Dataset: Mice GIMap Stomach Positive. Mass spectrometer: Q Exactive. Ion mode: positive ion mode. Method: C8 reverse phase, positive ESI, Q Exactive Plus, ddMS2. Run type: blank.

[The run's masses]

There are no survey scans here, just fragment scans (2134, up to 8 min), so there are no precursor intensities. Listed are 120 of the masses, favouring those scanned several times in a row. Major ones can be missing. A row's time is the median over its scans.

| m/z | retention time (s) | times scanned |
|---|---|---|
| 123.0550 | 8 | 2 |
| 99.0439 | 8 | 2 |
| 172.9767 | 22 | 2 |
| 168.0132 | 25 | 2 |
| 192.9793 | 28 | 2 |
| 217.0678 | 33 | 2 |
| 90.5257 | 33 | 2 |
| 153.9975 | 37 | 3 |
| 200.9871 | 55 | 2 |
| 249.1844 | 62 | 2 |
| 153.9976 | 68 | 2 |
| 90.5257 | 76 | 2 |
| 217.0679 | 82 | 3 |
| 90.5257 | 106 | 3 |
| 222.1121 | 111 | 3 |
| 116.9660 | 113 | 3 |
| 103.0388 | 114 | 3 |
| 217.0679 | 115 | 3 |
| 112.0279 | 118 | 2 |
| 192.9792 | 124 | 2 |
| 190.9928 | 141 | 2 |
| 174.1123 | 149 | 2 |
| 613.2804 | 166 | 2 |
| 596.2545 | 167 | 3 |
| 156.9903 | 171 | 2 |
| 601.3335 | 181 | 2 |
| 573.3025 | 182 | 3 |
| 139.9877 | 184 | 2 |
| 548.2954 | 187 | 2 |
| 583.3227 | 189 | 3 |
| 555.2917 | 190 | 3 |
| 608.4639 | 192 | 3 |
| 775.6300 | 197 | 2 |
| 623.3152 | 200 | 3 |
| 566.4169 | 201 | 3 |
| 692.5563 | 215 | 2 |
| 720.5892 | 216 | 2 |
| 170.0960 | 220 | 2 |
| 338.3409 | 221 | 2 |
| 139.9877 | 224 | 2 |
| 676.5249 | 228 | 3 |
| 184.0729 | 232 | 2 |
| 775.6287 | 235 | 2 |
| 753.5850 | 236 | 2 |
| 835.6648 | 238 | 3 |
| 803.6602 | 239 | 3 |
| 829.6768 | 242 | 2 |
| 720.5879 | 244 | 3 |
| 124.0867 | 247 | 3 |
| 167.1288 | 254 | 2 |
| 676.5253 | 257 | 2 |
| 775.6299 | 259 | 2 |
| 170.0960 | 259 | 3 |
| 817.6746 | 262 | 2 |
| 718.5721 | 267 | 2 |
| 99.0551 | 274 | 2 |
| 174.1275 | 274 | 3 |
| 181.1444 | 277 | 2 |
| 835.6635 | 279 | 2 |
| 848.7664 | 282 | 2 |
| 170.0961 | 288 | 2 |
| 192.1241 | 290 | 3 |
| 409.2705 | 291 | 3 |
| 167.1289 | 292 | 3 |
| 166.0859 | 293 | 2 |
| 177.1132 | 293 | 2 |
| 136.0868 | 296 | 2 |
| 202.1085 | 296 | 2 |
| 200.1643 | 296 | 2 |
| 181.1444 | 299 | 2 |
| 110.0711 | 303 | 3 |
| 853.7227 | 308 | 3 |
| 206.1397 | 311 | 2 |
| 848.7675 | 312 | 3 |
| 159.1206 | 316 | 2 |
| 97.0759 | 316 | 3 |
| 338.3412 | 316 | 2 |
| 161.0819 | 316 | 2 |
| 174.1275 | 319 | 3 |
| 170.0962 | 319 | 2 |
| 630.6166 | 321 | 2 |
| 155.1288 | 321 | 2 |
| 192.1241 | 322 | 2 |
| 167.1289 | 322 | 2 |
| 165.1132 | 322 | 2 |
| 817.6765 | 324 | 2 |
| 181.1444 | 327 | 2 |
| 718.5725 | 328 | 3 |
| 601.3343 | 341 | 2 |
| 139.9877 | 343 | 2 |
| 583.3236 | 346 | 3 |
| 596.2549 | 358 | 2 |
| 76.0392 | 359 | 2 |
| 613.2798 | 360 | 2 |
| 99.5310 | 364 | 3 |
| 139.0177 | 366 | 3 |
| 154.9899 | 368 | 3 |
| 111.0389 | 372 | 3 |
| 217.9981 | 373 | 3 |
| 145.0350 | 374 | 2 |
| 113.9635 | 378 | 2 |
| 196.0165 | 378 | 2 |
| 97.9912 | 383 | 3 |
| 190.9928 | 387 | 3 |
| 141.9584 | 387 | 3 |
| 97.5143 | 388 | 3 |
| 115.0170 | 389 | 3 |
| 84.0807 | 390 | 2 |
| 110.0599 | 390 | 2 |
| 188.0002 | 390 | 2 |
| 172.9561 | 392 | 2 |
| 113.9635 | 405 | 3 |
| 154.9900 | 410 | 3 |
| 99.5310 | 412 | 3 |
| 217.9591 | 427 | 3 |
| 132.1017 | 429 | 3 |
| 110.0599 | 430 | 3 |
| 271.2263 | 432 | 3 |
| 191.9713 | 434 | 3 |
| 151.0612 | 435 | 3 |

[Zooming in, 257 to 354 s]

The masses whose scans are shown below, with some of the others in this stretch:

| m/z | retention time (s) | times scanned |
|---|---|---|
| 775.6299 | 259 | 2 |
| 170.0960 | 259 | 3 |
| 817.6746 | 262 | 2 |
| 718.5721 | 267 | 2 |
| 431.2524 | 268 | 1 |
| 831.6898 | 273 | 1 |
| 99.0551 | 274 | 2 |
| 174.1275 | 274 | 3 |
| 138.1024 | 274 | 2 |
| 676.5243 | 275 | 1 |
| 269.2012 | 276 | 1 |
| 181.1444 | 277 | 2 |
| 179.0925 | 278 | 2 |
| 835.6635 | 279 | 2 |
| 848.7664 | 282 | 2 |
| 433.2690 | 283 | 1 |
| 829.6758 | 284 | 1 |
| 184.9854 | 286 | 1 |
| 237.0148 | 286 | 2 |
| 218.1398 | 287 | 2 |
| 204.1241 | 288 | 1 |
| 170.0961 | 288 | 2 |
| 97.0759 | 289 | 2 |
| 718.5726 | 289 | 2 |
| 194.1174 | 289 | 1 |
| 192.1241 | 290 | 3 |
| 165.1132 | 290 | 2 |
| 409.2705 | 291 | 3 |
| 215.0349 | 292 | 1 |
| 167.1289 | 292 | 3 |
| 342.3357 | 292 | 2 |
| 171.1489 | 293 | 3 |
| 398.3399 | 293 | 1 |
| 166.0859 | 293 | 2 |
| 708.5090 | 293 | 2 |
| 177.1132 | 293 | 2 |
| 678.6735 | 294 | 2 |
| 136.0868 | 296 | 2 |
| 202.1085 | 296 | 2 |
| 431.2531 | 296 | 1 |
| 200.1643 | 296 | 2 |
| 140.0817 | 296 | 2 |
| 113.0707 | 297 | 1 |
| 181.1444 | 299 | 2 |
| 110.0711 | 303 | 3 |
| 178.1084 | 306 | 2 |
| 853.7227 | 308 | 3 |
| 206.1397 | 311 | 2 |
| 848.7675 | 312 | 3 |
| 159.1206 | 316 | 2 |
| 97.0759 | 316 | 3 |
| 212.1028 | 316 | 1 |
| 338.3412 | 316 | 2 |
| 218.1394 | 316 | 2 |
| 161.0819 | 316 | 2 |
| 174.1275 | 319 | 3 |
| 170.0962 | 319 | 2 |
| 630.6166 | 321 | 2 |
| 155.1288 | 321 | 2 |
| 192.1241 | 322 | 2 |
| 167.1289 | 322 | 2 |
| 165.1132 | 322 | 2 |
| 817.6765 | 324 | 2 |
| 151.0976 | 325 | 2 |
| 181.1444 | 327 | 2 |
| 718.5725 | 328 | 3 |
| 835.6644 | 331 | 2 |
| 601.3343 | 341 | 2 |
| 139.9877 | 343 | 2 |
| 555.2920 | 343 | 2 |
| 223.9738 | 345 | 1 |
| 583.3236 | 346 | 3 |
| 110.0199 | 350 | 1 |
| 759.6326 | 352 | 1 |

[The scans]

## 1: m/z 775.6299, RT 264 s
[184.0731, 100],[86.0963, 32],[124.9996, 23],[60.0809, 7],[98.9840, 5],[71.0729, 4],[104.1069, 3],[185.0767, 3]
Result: Probably SM 38:1;O3, C43H88N2O7P, as [M]+. Confidence 0.83.
Peak assignments:
60.0809 C3H10N+
86.0963 C5H12N+
98.9840 H4O4P+
124.9996 C2H6O4P+
184.0731 C5H15NO4P+

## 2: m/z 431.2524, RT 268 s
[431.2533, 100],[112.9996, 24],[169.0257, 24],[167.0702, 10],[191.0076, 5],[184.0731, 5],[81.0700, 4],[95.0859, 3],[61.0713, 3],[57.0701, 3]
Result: Best ion formula, uncertain: C20H41NaO6P+. Confidence 0.78.
Candidates for C20H41O6P [M+Na]+, with the chance of each:
CCCCCCCCCCCCCCCC1OCC(COP(=O)(O)OC)O1 (in silico) 17%
none of these 83%
Peak assignments:
57.0701 C4H9+
81.0700 C6H9+
95.0859 C7H11+
167.0702 C9H11O3+
191.0076 C4H9NaO5P+
431.2533 precursor

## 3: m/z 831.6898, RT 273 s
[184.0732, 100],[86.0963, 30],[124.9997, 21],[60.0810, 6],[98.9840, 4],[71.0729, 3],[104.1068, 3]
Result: Small ions: 86.0963 C5H12N+, 60.0810 C3H10N+.

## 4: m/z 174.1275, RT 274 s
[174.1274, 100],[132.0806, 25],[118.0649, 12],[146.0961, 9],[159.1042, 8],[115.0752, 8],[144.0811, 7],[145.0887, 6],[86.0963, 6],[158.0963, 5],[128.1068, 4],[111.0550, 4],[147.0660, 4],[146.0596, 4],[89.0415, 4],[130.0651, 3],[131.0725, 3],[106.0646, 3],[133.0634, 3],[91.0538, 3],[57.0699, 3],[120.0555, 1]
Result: Tentatively 2,2,4-Trimethyl-1,2-dihydroquinoline, CC1=CC(C)(C)Nc2ccccc21 (C12H15N, [M+H]+). Confidence 0.56.
Candidates for C12H15N [M+H]+, with the chance of each:
2,2,4-Trimethyl-1,2-dihydroquinoline, CC1=CC(C)(C)Nc2ccccc21 56%
2,3-dimethyl-2,3-dihydro-1H-1-benzazepine, CC1C=Cc2ccccc2NC1C 4%
none of these 40%
Peak assignments:
57.0699 C4H9+
86.0963 C5H12N+
91.0538 C7H7+
106.0646 C7H8N+
118.0649 C8H8N+
130.0651 C9H8N+
131.0725 C9H9N+•
132.0806 C9H10N+
144.0811 C10H10N+
145.0887 C10H11N+•
146.0961 C10H12N+
158.0963 C11H12N+
159.1042 C11H13N+•
174.1274 precursor

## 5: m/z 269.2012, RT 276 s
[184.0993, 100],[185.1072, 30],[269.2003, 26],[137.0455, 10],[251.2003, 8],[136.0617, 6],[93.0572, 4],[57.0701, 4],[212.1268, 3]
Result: Likely 6PPD, CC(C)CC(C)Nc1ccc(Nc2ccccc2)cc1 (C18H24N2, [M+H]+). Confidence 0.83. Likely class: Organonitrogen compounds.
Candidates for C18H24N2 [M+H]+, with the chance of each:
6PPD, CC(C)CC(C)Nc1ccc(Nc2ccccc2)cc1 83%
none of these 17%
Peak assignments:
184.0993 C12H12N2+•
185.1072 C12H13N2+
269.2003 precursor

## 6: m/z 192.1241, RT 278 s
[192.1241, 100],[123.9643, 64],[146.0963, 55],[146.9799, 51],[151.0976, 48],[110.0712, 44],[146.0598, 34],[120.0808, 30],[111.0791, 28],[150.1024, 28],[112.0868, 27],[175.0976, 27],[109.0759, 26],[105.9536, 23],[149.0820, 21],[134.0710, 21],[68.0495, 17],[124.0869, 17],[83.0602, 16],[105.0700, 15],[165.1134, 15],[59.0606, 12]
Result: Best ion formula, uncertain: C9H14N5+. Confidence 0.57.
Peak assignments:
59.0606 C2H7N2+
68.0495 C4H6N+
83.0602 C4H7N2+
109.0759 C6H9N2+
110.0712 C5H8N3+
112.0868 C5H10N3+
124.0869 C6H10N3+
134.0710 C7H8N3+
149.0820 C7H9N4+
150.1024 C8H12N3+
151.0976 C7H11N4+
165.1134 C8H13N4+
175.0976 C9H11N4+
192.1241 precursor

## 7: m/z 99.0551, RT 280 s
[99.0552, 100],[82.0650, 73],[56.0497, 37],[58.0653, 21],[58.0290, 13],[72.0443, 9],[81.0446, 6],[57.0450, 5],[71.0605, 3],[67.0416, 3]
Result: Likely formula C4H6N2O ([M+H]+, ion C4H7N2O+).

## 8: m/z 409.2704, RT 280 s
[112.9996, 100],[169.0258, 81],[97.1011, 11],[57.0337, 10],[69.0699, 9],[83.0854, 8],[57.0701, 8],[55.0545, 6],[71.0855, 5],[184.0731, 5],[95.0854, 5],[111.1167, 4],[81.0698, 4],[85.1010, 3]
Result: Likely formula C20H41O6P ([M+H]+, ion C20H42O6P+). Confidence 0.90.
Candidates for C20H41O6P [M+H]+, with the chance of each:
CCCCCCCCCCCCCCCC1OCC(COP(=O)(O)OC)O1 (in silico) 19%
none of these 81%
Peak assignments:
55.0545 C4H7+
57.0337 C3H5O+
57.0701 C4H9+
69.0699 C5H9+
71.0855 C5H11+
83.0854 C6H11+
95.0854 C7H11+
97.1011 C7H13+
111.1167 C8H15+
112.9996 CH6O4P+
169.0258 C4H10O5P+

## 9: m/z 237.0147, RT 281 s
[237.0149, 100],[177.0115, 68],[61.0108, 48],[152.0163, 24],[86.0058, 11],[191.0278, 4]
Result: Tentatively 2-(4,5-dihydro-1,3-thiazol-2-yl)-1,3-benzothiazol-6-ol, Oc1ccc2nc(C3=NCCS3)sc2c1 (C10H8N2OS2, [M+H]+). Confidence 0.54.
Candidates for C10H8N2OS2 [M+H]+, with the chance of each:
2-(4,5-dihydro-1,3-thiazol-2-yl)-1,3-benzothiazol-6-ol, Oc1ccc2nc(C3=NCCS3)sc2c1 54%
none of these 46%
Peak assignments:
61.0108 C2H5S+
86.0058 C3H4NS+
152.0163 C7H6NOS+
177.0115 C8H5N2OS+
191.0278 C9H7N2OS+
237.0149 precursor

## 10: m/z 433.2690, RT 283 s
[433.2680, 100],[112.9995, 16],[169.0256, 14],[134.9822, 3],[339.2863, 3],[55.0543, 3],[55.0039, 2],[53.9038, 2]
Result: Best ion formula, uncertain: C20H43NaO6P+. This ion alone may not settle the call. Confidence 0.55.
Peak assignments:
55.0543 C4H7+
134.9822 CH5NaO4P+
339.2863 C19H40NaO3+
433.2680 precursor

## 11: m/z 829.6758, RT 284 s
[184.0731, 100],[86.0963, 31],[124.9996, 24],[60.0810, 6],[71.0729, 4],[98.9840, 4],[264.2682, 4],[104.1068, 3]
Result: Best ion formula, uncertain: C47H94N2O7P+. Confidence 0.64.
Peak assignments:
60.0810 C3H10N+
86.0963 C5H12N+
124.9996 C2H6O4P+
184.0731 C5H15NO4P+

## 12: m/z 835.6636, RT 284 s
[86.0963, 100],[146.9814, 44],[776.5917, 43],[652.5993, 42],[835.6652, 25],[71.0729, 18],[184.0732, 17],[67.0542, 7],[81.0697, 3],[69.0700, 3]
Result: Likely formula C47H93N2O6P ([M+Na]+, ion C47H93N2NaO6P+). Confidence 0.90. Likely class: Sphingolipids.
Peak assignments:
67.0542 C5H7+
86.0963 C5H12N+
146.9814 C2H5NaO4P+
652.5993 C42H79NNaO2+
776.5917 C44H84NNaO6P+
835.6652 precursor

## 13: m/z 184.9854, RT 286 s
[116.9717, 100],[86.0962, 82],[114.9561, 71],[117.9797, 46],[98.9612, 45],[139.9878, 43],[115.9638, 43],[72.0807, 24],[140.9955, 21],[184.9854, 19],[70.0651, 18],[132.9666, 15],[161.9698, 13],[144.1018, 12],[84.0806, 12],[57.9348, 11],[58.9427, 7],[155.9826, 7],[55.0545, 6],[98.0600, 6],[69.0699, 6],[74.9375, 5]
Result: Likely inorganic or metal-containing ion. Confidence 0.80.

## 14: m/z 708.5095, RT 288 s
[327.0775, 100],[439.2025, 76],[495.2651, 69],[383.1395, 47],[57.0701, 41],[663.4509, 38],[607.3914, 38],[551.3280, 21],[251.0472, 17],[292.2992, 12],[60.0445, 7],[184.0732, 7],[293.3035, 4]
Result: Losses from the precursor: C2H7N to 663.4509. Small ions: 60.0445 C2H6NO+, 57.0701 C4H9+.

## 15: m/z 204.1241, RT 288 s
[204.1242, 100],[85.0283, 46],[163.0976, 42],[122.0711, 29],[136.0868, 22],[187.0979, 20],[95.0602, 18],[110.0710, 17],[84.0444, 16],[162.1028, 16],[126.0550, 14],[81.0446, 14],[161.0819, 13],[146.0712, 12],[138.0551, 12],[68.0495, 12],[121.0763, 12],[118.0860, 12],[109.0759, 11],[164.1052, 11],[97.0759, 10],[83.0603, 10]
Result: Best ion formula, uncertain: C10H14N5+. Confidence 0.80.
Peak assignments:
68.0495 C4H6N+
81.0446 C4H5N2+
83.0603 C4H7N2+
95.0602 C5H7N2+
97.0759 C5H9N2+
109.0759 C6H9N2+
110.0710 C5H8N3+
121.0763 C7H9N2+
122.0711 C6H8N3+
136.0868 C7H10N3+
146.0712 C8H8N3+
161.0819 C8H9N4+
162.1028 C9H12N3+
163.0976 C8H11N4+
164.1052 C8H12N4+•
187.0979 C10H11N4+
204.1242 precursor

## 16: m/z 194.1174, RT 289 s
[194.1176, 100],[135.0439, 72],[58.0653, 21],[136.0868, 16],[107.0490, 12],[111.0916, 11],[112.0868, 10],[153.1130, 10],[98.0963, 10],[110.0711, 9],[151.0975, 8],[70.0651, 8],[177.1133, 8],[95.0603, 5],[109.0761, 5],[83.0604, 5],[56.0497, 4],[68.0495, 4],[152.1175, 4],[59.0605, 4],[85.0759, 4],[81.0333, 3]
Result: Likely formula C11H15NO2 ([M+H]+, ion C11H16NO2+). Confidence 0.80.
Peak assignments:
56.0497 C3H6N+
58.0653 C3H8N+
68.0495 C4H6N+
70.0651 C4H8N+
81.0333 C5H5O+
98.0963 C6H12N+
107.0490 C7H7O+
135.0439 C8H7O2+
194.1176 precursor

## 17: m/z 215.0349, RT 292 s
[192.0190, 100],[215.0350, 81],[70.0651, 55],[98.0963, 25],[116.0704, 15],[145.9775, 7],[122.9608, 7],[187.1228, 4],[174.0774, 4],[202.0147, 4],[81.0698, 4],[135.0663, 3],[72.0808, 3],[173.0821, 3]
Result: Likely iron adduct ion: FeC6H13N3O2+. Confidence 0.89.

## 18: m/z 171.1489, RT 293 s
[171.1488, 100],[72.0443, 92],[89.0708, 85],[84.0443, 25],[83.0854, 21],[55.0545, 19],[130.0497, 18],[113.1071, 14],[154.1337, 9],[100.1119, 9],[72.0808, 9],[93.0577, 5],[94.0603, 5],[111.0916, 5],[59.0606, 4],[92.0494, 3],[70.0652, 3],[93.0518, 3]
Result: Likely formula C9H18N2O ([M+H]+, ion C9H19N2O+). Confidence 0.87.
Candidates for C9H18N2O [M+H]+, with the chance of each:
3-Cyclohexyl-1,1-dimethylurea, CN(C)C(=O)NC1CCCCC1 27%
none of these 73%
Peak assignments:
55.0545 C4H7+
72.0443 C3H6NO+
72.0808 C4H10N+
83.0854 C6H11+
84.0443 C4H6NO+
89.0708 C3H9N2O+
100.1119 C6H14N+
111.0916 C6H11N2+
113.1071 C6H13N2+
171.1488 precursor

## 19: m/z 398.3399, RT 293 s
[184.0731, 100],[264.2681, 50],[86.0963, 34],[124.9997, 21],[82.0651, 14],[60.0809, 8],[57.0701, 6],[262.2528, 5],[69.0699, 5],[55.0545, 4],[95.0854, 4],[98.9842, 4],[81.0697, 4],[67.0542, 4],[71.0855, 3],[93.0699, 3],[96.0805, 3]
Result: Small ions: 86.0963 C5H12N+, 82.0651 C5H8N+, 60.0809 C3H10N+, 57.0701 C4H9+.

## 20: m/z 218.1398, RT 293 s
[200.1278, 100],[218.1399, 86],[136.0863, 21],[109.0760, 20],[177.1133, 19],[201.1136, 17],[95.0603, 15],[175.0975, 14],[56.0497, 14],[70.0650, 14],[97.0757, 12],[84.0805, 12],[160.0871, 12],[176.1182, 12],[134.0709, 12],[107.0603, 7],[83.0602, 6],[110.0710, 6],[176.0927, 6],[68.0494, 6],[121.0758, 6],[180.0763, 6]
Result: Likely formula C11H15N5 ([M+H]+, ion C11H16N5+). A better scan would help confirm this. Confidence 0.79.
Peak assignments:
56.0497 C3H6N+
68.0494 C4H6N+
70.0650 C4H8N+
83.0602 C4H7N2+
84.0805 C5H10N+
95.0603 C5H7N2+
97.0757 C5H9N2+
107.0603 C6H7N2+
109.0760 C6H9N2+
110.0710 C5H8N3+
121.0758 C7H9N2+
134.0709 C7H8N3+
136.0863 C7H10N3+
160.0871 C9H10N3+
175.0975 C9H11N4+
176.0927 C8H10N5+
176.1182 C10H14N3+
201.1136 C11H13N4+
218.1399 precursor

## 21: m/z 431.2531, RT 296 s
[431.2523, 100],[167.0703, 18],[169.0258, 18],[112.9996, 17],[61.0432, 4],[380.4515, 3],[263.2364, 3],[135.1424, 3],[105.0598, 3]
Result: Best ion formula, uncertain: C20H41NaO6P+. A better scan would help confirm this. Confidence 0.75.
Candidates for C20H41O6P [M+Na]+, with the chance of each:
CCCCCCCCCCCCCCCC1OCC(COP(=O)(O)OC)O1 (in silico) 11%
none of these 89%
Peak assignments:
167.0703 C9H11O3+
263.2364 C18H31O+
431.2523 precursor

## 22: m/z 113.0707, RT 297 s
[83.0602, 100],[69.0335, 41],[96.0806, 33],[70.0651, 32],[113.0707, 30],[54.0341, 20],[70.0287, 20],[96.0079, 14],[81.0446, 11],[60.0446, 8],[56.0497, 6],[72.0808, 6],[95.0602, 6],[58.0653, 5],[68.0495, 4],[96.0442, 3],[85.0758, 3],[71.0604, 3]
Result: Likely formula C5H8N2O ([M+H]+, ion C5H9N2O+). Confidence 0.73.
Candidates for C5H8N2O [M+H]+, with the chance of each:
2H-pyrimidin-1-ylmethanol, OCN1C=CC=NC1 13%
none of these 87%
Peak assignments:
54.0341 C3H4N+
56.0497 C3H6N+
58.0653 C3H8N+
60.0446 C2H6NO+
69.0335 C4H5O+
70.0287 C3H4NO+
70.0651 C4H8N+
81.0446 C4H5N2+
83.0602 C4H7N2+
95.0602 C5H7N2+
113.0707 precursor

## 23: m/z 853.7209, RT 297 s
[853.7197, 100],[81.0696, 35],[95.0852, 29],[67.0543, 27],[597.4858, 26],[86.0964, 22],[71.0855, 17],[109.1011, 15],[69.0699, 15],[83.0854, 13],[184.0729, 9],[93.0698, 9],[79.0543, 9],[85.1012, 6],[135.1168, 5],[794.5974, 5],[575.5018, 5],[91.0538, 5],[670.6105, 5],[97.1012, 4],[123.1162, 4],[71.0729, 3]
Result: Small ions: 135.1168 C10H15+, 123.1162 C9H15+, 109.1011 C8H13+, 97.1012 C7H13+, 95.0852 C7H11+, 93.0698 C7H9+, 91.0538 C7H7+, 86.0964 C5H12N+, 85.1012 C6H13+, 83.0854 C6H11+, 81.0696 C6H9+, 79.0543 C6H7+, 71.0855 C5H11+, 69.0699 C5H9+, 67.0543 C5H7+.

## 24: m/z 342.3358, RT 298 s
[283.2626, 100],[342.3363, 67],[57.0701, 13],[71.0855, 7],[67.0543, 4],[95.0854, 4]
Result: [M]+ of C21H44NO2; probably hexadecanoylcholine, CCCCCCCCCCCCCCCC(=O)OCC[N+](C)(C)C or a near isomer. Confidence 0.71. Likely class: Organonitrogen compounds.
Peak assignments:
57.0701 C4H9+
67.0543 C5H7+
71.0855 C5H11+
283.2626 C18H35O2+
342.3363 precursor

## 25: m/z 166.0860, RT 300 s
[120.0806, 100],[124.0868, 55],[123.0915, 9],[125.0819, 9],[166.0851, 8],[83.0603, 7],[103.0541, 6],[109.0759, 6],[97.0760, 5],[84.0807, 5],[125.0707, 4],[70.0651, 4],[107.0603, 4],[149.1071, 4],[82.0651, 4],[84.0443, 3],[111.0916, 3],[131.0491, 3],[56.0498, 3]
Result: Likely Phenylalanine, NC(Cc1ccccc1)C(=O)O (C9H11NO2, [M+H]+). Confidence 0.87. Likely class: Carboxylic acids and derivatives.
Candidates for C9H11NO2 [M+H]+, with the chance of each:
Phenylalanine, NC(Cc1ccccc1)C(=O)O 87%
none of these 13%
Peak assignments:
70.0651 C4H8N+
84.0807 C5H10N+
103.0541 C8H7+
120.0806 C8H10N+ phenylalanine immonium
166.0851 precursor

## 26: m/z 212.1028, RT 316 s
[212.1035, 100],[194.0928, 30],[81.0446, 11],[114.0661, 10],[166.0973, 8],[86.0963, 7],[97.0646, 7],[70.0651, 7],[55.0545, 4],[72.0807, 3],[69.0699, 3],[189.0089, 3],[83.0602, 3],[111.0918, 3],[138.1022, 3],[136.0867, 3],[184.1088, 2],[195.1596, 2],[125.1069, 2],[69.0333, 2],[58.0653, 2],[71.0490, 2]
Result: Composition C9H14N3O3+; not identified further. Confidence 0.99.
Peak assignments:
55.0545 C4H7+
58.0653 C3H8N+
69.0333 C4H5O+
69.0699 C5H9+
70.0651 C4H8N+
71.0490 C4H7O+
72.0807 C4H10N+
81.0446 C4H5N2+
83.0602 C4H7N2+
86.0963 C5H12N+
97.0646 C6H9O+
111.0918 C6H11N2+
114.0661 C4H8N3O+
125.1069 C7H13N2+
136.0867 C7H10N3+
138.1022 C7H12N3+
166.0973 C8H12N3O+
194.0928 C9H12N3O2+
212.1035 precursor

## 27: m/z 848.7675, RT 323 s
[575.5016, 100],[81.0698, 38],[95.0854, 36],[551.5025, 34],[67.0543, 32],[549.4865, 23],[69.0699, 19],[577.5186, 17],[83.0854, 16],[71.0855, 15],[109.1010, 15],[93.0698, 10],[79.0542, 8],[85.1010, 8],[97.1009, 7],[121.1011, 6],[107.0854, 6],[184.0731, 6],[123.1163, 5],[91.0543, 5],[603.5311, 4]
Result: Lipid: TG 50:2 (C53H98O6, [M+NH4]+).
Peak assignments:
67.0543 C5H7+
69.0699 C5H9+
71.0855 C5H11+
79.0542 C6H7+
81.0698 C6H9+
83.0854 C6H11+
85.1010 C6H13+
91.0543 C7H7+
93.0698 C7H9+
95.0854 C7H11+
97.1009 C7H13+
107.0854 C8H11+
109.1010 C8H13+
121.1011 C9H13+
123.1163 C9H15+
549.4865 C35H65O4+
551.5025 C35H67O4+
575.5016 C37H67O4+
577.5186 C37H69O4+

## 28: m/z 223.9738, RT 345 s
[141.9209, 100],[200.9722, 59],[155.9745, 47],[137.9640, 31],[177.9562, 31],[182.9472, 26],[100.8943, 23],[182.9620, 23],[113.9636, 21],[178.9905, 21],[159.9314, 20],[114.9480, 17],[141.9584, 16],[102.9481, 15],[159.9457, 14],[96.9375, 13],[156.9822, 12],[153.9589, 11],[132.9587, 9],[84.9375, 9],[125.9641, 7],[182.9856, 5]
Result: Likely inorganic or metal-containing ion. Confidence 0.65.

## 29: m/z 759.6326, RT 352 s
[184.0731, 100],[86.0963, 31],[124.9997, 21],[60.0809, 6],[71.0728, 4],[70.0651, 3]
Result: Lipid SM 38:1;O2 (C43H87N2O6P, [M+H]+); chains and positions are not fixed. Confidence 0.95.
Peak assignments:
60.0809 C3H10N+
86.0963 C5H12N+
124.9997 C2H6O4P+
184.0731 C5H15NO4P+

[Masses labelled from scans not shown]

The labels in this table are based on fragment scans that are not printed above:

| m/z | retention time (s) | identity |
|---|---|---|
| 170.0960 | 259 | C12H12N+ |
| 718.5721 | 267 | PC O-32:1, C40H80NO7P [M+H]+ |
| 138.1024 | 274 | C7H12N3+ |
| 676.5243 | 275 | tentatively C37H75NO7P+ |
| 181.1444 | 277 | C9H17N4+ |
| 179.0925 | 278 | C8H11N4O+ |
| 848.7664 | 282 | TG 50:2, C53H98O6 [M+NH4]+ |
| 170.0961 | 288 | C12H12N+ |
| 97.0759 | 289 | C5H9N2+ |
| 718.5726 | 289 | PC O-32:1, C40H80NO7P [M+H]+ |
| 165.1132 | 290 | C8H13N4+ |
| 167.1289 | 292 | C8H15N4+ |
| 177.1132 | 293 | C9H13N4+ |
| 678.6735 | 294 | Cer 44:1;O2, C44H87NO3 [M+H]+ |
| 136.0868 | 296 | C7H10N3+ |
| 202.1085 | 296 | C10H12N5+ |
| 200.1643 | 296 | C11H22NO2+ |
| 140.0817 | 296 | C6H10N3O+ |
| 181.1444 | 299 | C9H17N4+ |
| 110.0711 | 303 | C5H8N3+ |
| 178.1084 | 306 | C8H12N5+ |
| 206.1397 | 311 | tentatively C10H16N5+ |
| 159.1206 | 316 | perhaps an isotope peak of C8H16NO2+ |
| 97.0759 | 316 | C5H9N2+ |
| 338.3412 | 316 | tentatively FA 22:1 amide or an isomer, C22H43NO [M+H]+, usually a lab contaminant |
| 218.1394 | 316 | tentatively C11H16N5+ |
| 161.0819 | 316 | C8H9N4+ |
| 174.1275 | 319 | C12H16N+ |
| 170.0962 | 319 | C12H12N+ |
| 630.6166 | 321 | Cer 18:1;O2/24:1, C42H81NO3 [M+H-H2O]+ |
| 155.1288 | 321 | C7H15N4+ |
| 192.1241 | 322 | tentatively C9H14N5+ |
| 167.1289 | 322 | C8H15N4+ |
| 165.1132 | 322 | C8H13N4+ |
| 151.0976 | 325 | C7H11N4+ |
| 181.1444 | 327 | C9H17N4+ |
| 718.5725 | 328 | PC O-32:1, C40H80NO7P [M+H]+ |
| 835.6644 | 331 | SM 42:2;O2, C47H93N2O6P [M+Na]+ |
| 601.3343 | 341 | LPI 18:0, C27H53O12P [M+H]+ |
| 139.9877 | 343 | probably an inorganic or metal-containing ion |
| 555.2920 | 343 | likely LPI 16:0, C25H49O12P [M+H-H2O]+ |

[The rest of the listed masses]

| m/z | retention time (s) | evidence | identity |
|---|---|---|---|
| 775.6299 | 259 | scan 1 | likely SM 38:1;O3, C43H88N2O7P [M]+ |
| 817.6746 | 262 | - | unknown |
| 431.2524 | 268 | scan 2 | tentatively C20H41NaO6P+ |
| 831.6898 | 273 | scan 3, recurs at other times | unknown (perhaps background, or a peak's tail) |
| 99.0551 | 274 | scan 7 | probably C4H6N2O [M+H]+ |
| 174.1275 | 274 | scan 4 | tentatively 2,2,4-Trimethyl-1,2-dihydroquinoline, C12H15N [M+H]+, usually a lab contaminant |
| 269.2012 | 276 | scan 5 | likely 6PPD, C18H24N2 [M+H]+, usually a lab contaminant |
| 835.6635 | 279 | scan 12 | probably C47H93N2O6P [M+Na]+ |
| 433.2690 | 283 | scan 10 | tentatively C20H43NaO6P+ |
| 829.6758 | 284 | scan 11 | tentatively C47H94N2O7P+ |
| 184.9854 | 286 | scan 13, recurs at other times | probably an inorganic or metal-containing ion (perhaps background, or a peak's tail) |
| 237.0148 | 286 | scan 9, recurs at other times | tentatively 2-(4,5-dihydro-1,3-thiazol-2-yl)-1,3-benzothiazol-6-ol, C10H8N2OS2 [M+H]+ (perhaps background, or a peak's tail) |
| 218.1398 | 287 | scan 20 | probably C11H15N5 [M+H]+ |
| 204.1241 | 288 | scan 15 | tentatively C10H14N5+ |
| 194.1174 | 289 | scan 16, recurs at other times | probably C11H15NO2 [M+H]+ (perhaps background, or a peak's tail) |
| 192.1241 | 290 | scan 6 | tentatively C9H14N5+ |
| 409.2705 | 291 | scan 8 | probably C20H41O6P [M+H]+ |
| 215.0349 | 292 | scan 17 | probably an iron adduct ion |
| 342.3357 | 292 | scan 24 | likely hexadecanoylcholine or an isomer, C21H44NO2 [M]+ |
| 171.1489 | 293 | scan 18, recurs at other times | probably C9H18N2O [M+H]+ (perhaps background, or a peak's tail) |
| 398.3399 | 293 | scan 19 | unknown |
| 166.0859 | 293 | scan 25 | likely Phenylalanine, C9H11NO2 [M+H]+ |
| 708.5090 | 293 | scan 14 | unknown |
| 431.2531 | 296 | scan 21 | tentatively C20H41NaO6P+ |
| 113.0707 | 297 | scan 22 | probably C5H8N2O [M+H]+ |
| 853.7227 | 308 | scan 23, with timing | probably [M+Na]+ of the molecule that gives 848.7675 (TG 50:2) |
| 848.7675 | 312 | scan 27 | TG 50:2, C53H98O6 [M+NH4]+ |
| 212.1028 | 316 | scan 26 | C9H14N3O3+ |
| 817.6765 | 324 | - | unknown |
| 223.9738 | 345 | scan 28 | probably an inorganic or metal-containing ion |
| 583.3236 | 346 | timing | probably [M+H-H2O]+ of the molecule that gives 601.3343 (LPI 18:0) |
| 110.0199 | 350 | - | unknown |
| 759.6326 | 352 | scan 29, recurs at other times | SM 38:1;O2, C43H87N2O6P [M+H]+ (perhaps background, or a peak's tail) |

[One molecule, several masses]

- At 312 s, 2 masses probably come from one molecule, TG 50:2 (C53H98O6): 848.7675 [M+NH4]+ and 853.7227 [M+Na]+.
- At 341 s, 2 masses probably come from one molecule, LPI 18:0 (C27H53O12P): 601.3343 [M+H]+ and 583.3236 [M+H-H2O]+.